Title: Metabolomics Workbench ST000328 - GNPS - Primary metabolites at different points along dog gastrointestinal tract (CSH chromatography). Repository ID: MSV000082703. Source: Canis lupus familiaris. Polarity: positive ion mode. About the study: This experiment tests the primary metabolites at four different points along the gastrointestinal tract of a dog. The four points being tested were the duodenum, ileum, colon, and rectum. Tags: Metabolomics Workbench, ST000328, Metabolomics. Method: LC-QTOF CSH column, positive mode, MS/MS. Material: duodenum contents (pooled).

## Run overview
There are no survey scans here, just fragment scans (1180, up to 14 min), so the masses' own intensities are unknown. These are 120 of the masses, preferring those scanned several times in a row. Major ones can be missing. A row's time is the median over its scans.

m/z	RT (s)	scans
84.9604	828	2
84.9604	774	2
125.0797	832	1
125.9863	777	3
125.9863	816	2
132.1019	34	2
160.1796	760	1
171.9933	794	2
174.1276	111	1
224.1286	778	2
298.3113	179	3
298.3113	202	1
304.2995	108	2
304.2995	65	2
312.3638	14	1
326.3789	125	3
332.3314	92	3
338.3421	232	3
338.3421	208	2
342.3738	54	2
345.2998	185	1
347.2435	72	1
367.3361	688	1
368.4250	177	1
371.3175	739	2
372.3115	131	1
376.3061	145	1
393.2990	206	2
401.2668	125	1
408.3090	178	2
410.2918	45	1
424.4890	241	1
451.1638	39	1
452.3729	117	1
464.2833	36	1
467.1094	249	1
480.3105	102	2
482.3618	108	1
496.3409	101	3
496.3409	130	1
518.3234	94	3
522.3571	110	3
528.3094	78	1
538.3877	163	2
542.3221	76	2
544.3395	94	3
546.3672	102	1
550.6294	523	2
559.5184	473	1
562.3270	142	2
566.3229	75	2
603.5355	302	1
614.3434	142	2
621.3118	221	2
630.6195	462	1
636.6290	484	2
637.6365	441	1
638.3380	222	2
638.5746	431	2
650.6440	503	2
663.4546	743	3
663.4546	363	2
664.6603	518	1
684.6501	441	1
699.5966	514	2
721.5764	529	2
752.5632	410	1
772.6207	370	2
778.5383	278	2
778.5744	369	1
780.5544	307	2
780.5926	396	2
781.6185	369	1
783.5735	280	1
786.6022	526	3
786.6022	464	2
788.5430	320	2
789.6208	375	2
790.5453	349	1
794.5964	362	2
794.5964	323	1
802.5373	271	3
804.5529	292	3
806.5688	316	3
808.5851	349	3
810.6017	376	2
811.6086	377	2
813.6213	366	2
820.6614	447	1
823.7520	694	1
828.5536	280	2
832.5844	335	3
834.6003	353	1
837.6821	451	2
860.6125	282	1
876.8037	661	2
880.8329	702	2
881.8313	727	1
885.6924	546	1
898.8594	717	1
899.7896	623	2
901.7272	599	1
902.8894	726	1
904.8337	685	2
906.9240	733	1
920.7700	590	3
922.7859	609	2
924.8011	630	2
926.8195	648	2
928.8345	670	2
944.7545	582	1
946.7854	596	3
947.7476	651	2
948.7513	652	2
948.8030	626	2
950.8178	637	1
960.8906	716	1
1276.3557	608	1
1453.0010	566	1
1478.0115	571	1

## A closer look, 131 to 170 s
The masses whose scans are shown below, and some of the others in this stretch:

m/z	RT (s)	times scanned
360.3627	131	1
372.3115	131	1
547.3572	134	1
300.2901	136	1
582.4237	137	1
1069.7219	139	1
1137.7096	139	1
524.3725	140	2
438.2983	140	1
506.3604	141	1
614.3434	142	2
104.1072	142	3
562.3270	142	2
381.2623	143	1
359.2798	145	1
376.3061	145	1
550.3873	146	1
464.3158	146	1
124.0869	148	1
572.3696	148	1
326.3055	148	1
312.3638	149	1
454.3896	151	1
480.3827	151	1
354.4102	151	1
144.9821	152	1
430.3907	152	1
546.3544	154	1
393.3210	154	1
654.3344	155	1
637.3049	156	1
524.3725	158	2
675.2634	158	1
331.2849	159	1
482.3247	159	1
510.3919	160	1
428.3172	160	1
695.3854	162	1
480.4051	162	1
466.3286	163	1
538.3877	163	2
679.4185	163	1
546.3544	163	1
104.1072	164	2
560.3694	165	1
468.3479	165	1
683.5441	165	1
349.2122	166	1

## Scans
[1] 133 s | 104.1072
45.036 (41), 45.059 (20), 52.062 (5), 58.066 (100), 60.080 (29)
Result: Ion formula C5H14NO+; adduct and structure open. Possibly formed in the source. Confidence 1.00.
Assigned peaks:
- m/z 58.066 C3H8N+ (loss of C2H6O)
- m/z 60.080 C3H10N+ (loss of C2H4O)

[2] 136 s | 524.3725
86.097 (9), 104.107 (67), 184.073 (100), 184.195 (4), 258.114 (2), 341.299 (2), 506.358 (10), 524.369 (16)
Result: lysophosphatidylcholine; LPC 18:0; C26H54NO7P; [M+H]+.
Assigned peaks:
- m/z 86.097 C5H12N+
- m/z 104.107 C5H14NO+
- m/z 184.073 C5H15NO4P+
- m/z 506.358 C26H53NO6P+ (loss of H2O)
- m/z 524.369 precursor

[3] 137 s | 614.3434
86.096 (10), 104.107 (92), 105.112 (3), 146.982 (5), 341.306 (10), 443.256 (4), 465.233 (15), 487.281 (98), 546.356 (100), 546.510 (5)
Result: Low-mass fragments fit 104.107 C5H14NO+, 86.096 C5H12N+.

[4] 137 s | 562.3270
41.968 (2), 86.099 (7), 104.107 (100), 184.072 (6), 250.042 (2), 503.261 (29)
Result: Likely the lipid LPC 18:0 (C26H54NO7P, [M+K]+). Another ion of the same compound would help confirm this. Confidence 0.79.
Assigned peaks:
- m/z 104.107 C5H14NO+

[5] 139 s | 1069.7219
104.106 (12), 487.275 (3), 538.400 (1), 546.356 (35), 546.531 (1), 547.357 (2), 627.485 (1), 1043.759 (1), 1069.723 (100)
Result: Appears at about the same time as scan 4, and the two masses fit one molecule, C26H54NO7P, as [M+K]+ there and [2M+Na]+ here. So this ion is probably C52H108N2NaO14P2+.

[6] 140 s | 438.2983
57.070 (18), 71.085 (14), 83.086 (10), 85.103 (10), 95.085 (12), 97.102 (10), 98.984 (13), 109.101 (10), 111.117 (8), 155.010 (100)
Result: Ion formula C21H45NO6P+; adduct and structure open. Confidence 0.99.
Assigned peaks:
- m/z 57.070 C4H9+
- m/z 83.086 C6H11+
- m/z 95.085 C7H11+
- m/z 98.984 H4O4P+
- m/z 109.101 C8H13+
- m/z 111.117 C8H15+
- m/z 155.010 C3H8O5P+
Structure candidates for C21H41O6P [M+NH4]+, most likely first:
- CPA(18:0/0:0), CCCCCCCCCCCCCCCCCC(=O)OCC1COP(=O)(O)O1 (0.45)
- CCCCCCCC=CCCCCCCCCC1OCC(COP(=O)(O)O)O1 (0.03)
- not listed (0.52)

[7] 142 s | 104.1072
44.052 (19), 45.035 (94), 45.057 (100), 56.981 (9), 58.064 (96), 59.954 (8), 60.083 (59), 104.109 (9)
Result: Ion formula C5H14NO+; adduct and structure open. Confidence 0.98. Class: Organonitrogen compounds. A better scan would help confirm this.
Assigned peaks:
- m/z 58.064 C3H8N+ (loss of C2H6O)

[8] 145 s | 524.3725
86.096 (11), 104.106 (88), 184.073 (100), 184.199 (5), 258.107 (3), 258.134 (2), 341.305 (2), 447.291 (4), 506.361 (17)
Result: Level 3: LPC 18:0 | C26H54NO7P | [M+H]+.
Assigned peaks:
- m/z 86.096 C5H12N+
- m/z 104.106 C5H14NO+
- m/z 184.073 C5H15NO4P+
- m/z 506.361 C26H53NO6P+ (loss of H2O)

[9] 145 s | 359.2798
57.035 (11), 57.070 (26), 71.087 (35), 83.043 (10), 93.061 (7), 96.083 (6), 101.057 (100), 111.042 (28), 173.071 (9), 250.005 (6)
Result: Ion formula probably C20H39O5+. A better scan would help confirm this. Some main peaks are unassigned, so the spectrum may be mixed.

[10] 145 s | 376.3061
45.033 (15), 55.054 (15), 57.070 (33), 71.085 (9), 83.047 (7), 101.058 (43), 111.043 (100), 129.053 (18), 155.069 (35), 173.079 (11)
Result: Low-mass fragments fit 71.085 C5H11+, 57.070 C4H9+, 55.054 C4H7+, 45.033 C2H5O+.

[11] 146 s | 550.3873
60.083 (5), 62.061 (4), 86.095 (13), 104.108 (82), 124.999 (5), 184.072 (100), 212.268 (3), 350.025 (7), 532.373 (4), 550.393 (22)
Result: Level 3: LPC 20:1 | C28H56NO7P | [M+H]+.
Assigned peaks:
- m/z 104.108 C5H14NO+
- m/z 124.999 C2H6O4P+
- m/z 550.393 precursor

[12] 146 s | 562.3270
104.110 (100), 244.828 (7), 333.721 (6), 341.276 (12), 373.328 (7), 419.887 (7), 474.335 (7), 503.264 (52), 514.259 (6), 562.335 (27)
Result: Ion formula probably C26H54KNO7P+. Another ion of the same compound would help confirm this. Some main peaks are unassigned, so the spectrum may be mixed.

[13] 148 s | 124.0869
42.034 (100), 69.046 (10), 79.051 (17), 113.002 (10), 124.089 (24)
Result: Ion C6H10N3+, likely [M+H]+ of C6H9N3; structure open. Confidence 0.83.
Assigned peaks:
- m/z 42.034 C2H4N+ (loss of C4H6N2)
- m/z 69.046 C3H5N2+ (loss of C3H5N)
Structure candidates for C6H9N3 [M+H]+, most likely first:
- benzene-1,3,5-triamine, Nc1cc(N)cc(N)c1 (0.26)
- not listed (0.74)

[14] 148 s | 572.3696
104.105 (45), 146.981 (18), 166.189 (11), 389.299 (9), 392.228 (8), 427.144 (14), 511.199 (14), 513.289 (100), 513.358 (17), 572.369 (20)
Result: Comes out with scan 11, and the two masses fit one molecule, C28H56NO7P, as [M+H]+ there and [M+Na]+ here. That would make the ion C28H56NNaO7P+.

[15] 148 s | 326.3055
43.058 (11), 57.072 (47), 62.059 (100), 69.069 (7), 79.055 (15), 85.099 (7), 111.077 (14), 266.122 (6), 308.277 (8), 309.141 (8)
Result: Fragments are those of a N-acylethanolamine. Mass fits NAE 18:1, C20H39NO2, as [M+H]+.
Assigned peaks:
- m/z 62.059 C2H8NO+
- m/z 79.055 C6H7+

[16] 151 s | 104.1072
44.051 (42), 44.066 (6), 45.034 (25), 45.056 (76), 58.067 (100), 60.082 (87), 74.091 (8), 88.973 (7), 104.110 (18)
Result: Ion formula C5H14NO+; adduct and structure open. A better scan would help confirm this.

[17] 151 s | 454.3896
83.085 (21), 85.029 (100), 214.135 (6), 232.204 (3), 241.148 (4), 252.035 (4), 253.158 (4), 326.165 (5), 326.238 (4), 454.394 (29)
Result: Candidate ion formulas, none certain: C27H52NO4+, score 0.42. Low-mass fragments fit 85.029 C4H5O2+, 83.085 C6H11+.

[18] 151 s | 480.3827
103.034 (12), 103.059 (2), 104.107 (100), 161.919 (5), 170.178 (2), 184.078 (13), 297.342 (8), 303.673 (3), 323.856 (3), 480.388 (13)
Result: Ion C25H55NO5P+, likely [M+H]+ of C25H54NO5P; structure open. Confidence 0.76.
Assigned peaks:
- m/z 104.107 C5H14NO+
Structure candidates, most likely first:
- 2-hydroxyicosyl 2-(trimethylazaniumyl)ethyl phosphate, CCCCCCCCCCCCCCCCCCC(O)COP(=O)([O-])OCC[N+](C)(C)C as [M+H]+ (0.34)
- CCCCCCCCCCCCCCCCCCC(O)COP(=O)(O)OCC[N+](C)(C)C as [M]+ (0.03)
- not listed (0.63)

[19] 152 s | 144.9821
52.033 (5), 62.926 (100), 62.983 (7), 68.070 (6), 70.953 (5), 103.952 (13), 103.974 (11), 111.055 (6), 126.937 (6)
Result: Likely inorganic or metal-containing ion. Confidence 0.65.

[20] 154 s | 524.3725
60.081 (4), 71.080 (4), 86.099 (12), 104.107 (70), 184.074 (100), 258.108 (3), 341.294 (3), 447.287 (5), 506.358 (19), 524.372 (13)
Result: [M+H]+ of LPC 18:0, C26H54NO7P (rule-based lipid annotation).
Assigned peaks:
- m/z 104.107 C5H14NO+
- m/z 184.074 C5H15NO4P+
- m/z 447.287 C23H44O6P+
- m/z 506.358 C26H53NO6P+ (loss of H2O)
- m/z 524.372 precursor

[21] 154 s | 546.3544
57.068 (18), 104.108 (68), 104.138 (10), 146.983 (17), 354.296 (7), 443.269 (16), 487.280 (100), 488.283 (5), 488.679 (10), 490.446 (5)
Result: Likely the lipid LPC 18:0 (C26H54NO7P, [M+Na]+). Confidence 0.89.
Assigned peaks:
- m/z 354.296 C19H41NNaO3+
- m/z 487.280 C23H45NaO7P+ (loss of C3H9N)

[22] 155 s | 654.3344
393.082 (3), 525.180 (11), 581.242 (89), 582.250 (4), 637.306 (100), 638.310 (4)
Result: Ion formula probably C33H54NO8P2+. The call may need more than this one scan. Confidence 0.60.
Assigned peaks:
- m/z 525.180 C25H35O8P2+
- m/z 581.242 C29H43O8P2+ (loss of C4H11N)
- m/z 637.306 C33H51O8P2+ (loss of NH3)
Structure candidates for C33H50O8P2 [M+NH4]+, most likely first:
- CC(C)(C)c1ccc(OP2(=O)OCC3(CO2)COP(=O)(Oc2ccc(C(C)(C)C)cc2C(C)(C)C)OC3)c(C(C)(C)C)c1 (0.30)
- not listed (0.70)

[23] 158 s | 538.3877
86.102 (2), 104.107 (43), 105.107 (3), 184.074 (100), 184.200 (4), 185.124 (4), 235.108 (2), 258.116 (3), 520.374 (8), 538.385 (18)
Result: lysophosphatidylcholine; LPC 19:0; C27H56NO7P; [M+H]+. The spectrum gives chain length, not branching or attachment site.
Assigned peaks:
- m/z 104.107 C5H14NO+
- m/z 184.074 C5H15NO4P+
- m/z 520.374 C27H55NO6P+ (loss of H2O)
- m/z 538.385 precursor

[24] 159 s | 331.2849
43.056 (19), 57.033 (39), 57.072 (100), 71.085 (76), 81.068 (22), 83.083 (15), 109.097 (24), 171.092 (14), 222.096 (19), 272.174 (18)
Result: Ion formula C19H39O4+; adduct and structure open. Some main peaks are unassigned, so the spectrum may be mixed.

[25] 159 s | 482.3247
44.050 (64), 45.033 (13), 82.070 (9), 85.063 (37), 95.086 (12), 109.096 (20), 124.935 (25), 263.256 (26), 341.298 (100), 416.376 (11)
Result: Low-mass fragments fit 95.086 C7H11+, 45.033 C2H5O+, 44.050 C2H6N+.

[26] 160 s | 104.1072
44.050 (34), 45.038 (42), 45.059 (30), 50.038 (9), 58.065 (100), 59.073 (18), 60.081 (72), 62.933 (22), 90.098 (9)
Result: [M]+, C5H14NO, C[N+](C)(C)CCO, Choline [level 2].
Assigned peaks:
- m/z 44.050 C2H6N+ (loss of C3H8O)
- m/z 58.065 C3H8N+ dimethyliminium
- m/z 60.081 C3H10N+ protonated trimethylamine

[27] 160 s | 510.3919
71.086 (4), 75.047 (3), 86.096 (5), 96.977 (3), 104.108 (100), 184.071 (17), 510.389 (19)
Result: Ion C26H57NO6P+, likely [M+H]+ of C26H56NO6P; structure open. Confidence 0.97.
Assigned peaks:
- m/z 86.096 C5H12N+
- m/z 104.108 C5H14NO+
- m/z 510.389 precursor

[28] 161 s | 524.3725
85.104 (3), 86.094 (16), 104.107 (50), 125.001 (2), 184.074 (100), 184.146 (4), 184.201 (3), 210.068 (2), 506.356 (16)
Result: Level 3: LPC 18:0 | C26H54NO7P | [M+H]+.
Assigned peaks:
- m/z 104.107 C5H14NO+
- m/z 184.074 C5H15NO4P+

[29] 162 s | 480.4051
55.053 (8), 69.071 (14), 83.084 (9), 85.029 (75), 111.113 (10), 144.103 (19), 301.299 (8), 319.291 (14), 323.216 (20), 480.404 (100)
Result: Ion formula C29H54NO4+; adduct and structure open. Confidence 0.98.
Assigned peaks:
- m/z 85.029 C4H5O2+
- m/z 144.103 C7H14NO2+
- m/z 480.404 precursor

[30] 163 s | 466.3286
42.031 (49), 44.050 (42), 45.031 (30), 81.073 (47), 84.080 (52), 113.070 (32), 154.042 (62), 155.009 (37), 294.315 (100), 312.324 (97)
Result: Tentatively the lipid LPE O-18:1 (C23H48NO6P, [M+H]+).

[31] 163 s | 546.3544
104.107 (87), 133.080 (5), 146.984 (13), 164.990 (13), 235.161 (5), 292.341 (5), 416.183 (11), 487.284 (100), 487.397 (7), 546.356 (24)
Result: Ion formula C26H54NNaO7P+; adduct and structure open. A better scan would help confirm this.

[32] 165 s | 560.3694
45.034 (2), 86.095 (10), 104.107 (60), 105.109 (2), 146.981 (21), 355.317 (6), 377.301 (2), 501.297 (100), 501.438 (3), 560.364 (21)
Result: Appears at about the same time as scan 23, and the two masses fit one molecule, C27H56NO7P, as [M+H]+ there and [M+Na]+ here. The ion is then C27H56NNaO7P+.
Assigned peaks:
- m/z 104.107 C5H14NO+
- m/z 146.981 C2H5NaO4P+
- m/z 501.297 C24H47NaO7P+ (loss of C3H9N)
- m/z 560.364 precursor

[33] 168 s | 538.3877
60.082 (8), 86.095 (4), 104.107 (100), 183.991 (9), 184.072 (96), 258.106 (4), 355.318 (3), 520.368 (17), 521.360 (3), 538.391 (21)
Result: [M+H]+ of LPC 19:0, C27H56NO7P (rule-based lipid annotation).
Assigned peaks:
- m/z 60.082 C3H10N+
- m/z 104.107 C5H14NO+
- m/z 538.391 precursor

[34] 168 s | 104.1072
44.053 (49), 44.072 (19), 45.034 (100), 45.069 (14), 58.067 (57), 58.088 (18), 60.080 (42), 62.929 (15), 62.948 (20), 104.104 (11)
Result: Ion formula C5H14NO+; adduct and structure open. Some main peaks are unassigned, so the spectrum may be mixed.

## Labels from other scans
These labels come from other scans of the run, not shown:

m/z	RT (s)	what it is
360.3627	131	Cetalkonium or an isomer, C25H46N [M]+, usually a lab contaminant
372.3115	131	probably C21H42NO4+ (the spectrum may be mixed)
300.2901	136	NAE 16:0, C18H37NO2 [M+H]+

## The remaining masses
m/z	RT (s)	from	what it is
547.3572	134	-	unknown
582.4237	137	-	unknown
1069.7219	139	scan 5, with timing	probably [2M+Na]+ of the molecule that gives 562.3270 (likely LPC 18:0)
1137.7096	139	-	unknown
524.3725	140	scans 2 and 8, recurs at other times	LPC 18:0, C26H54NO7P [M+H]+ (perhaps background, or a peak's tail)
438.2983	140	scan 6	C21H45NO6P+
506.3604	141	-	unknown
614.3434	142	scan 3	unknown
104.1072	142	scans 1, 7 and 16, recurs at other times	C5H14NO+ (perhaps background, or a peak's tail)
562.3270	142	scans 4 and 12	likely LPC 18:0, C26H54NO7P [M+K]+
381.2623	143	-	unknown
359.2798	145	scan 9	tentatively C20H39O5+ (the spectrum may be mixed)
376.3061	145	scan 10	unknown
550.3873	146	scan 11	LPC 20:1, C28H56NO7P [M+H]+
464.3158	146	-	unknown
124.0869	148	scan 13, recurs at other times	probably C6H9N3 [M+H]+ (perhaps background, or a peak's tail)
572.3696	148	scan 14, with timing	probably [M+Na]+ of the molecule that gives 550.3873 (LPC 20:1)
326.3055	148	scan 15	NAE 18:1, C20H39NO2 [M+H]+
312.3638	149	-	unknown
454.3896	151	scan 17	unknown
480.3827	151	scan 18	probably C25H54NO5P [M+H]+
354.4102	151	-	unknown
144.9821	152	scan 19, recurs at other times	probably an inorganic or metal-containing ion (perhaps background, or a peak's tail)
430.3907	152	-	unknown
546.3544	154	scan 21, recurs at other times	likely LPC 18:0, C26H54NO7P [M+Na]+ (perhaps background, or a peak's tail)
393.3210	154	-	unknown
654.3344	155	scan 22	tentatively C33H54NO8P2+
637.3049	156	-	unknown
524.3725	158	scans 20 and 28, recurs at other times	LPC 18:0, C26H54NO7P [M+H]+ (perhaps background, or a peak's tail)
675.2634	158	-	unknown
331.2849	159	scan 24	probably C19H39O4+ (the spectrum may be mixed)
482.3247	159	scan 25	unknown
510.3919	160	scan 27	probably C26H56NO6P [M+H]+
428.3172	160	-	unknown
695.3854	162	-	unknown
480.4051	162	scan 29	C29H54NO4+
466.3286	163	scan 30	tentatively LPE O-18:1, C23H48NO6P [M+H]+
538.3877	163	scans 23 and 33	LPC 19:0, C27H56NO7P [M+H]+
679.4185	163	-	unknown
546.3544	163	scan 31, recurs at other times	probably C26H54NNaO7P+ (perhaps background, or a peak's tail)
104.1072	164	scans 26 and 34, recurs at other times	putatively Choline, C5H14NO [M]+ (perhaps background, or a peak's tail)
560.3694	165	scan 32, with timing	probably [M+Na]+ of the molecule that gives 538.3877 (LPC 19:0)
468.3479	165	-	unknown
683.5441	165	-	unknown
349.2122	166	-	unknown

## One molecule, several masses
- At 142 s, 2 masses probably come from one molecule, likely LPC 18:0 (C26H54NO7P): 562.3270 [M+K]+ and 1069.7219 [2M+Na]+.
- At 146 s, 2 masses probably come from one molecule, LPC 20:1 (C28H56NO7P): 550.3873 [M+H]+ and 572.3696 [M+Na]+.
- At 163 s, 2 masses probably come from one molecule, LPC 19:0 (C27H56NO7P): 538.3877 [M+H]+ and 560.3694 [M+Na]+.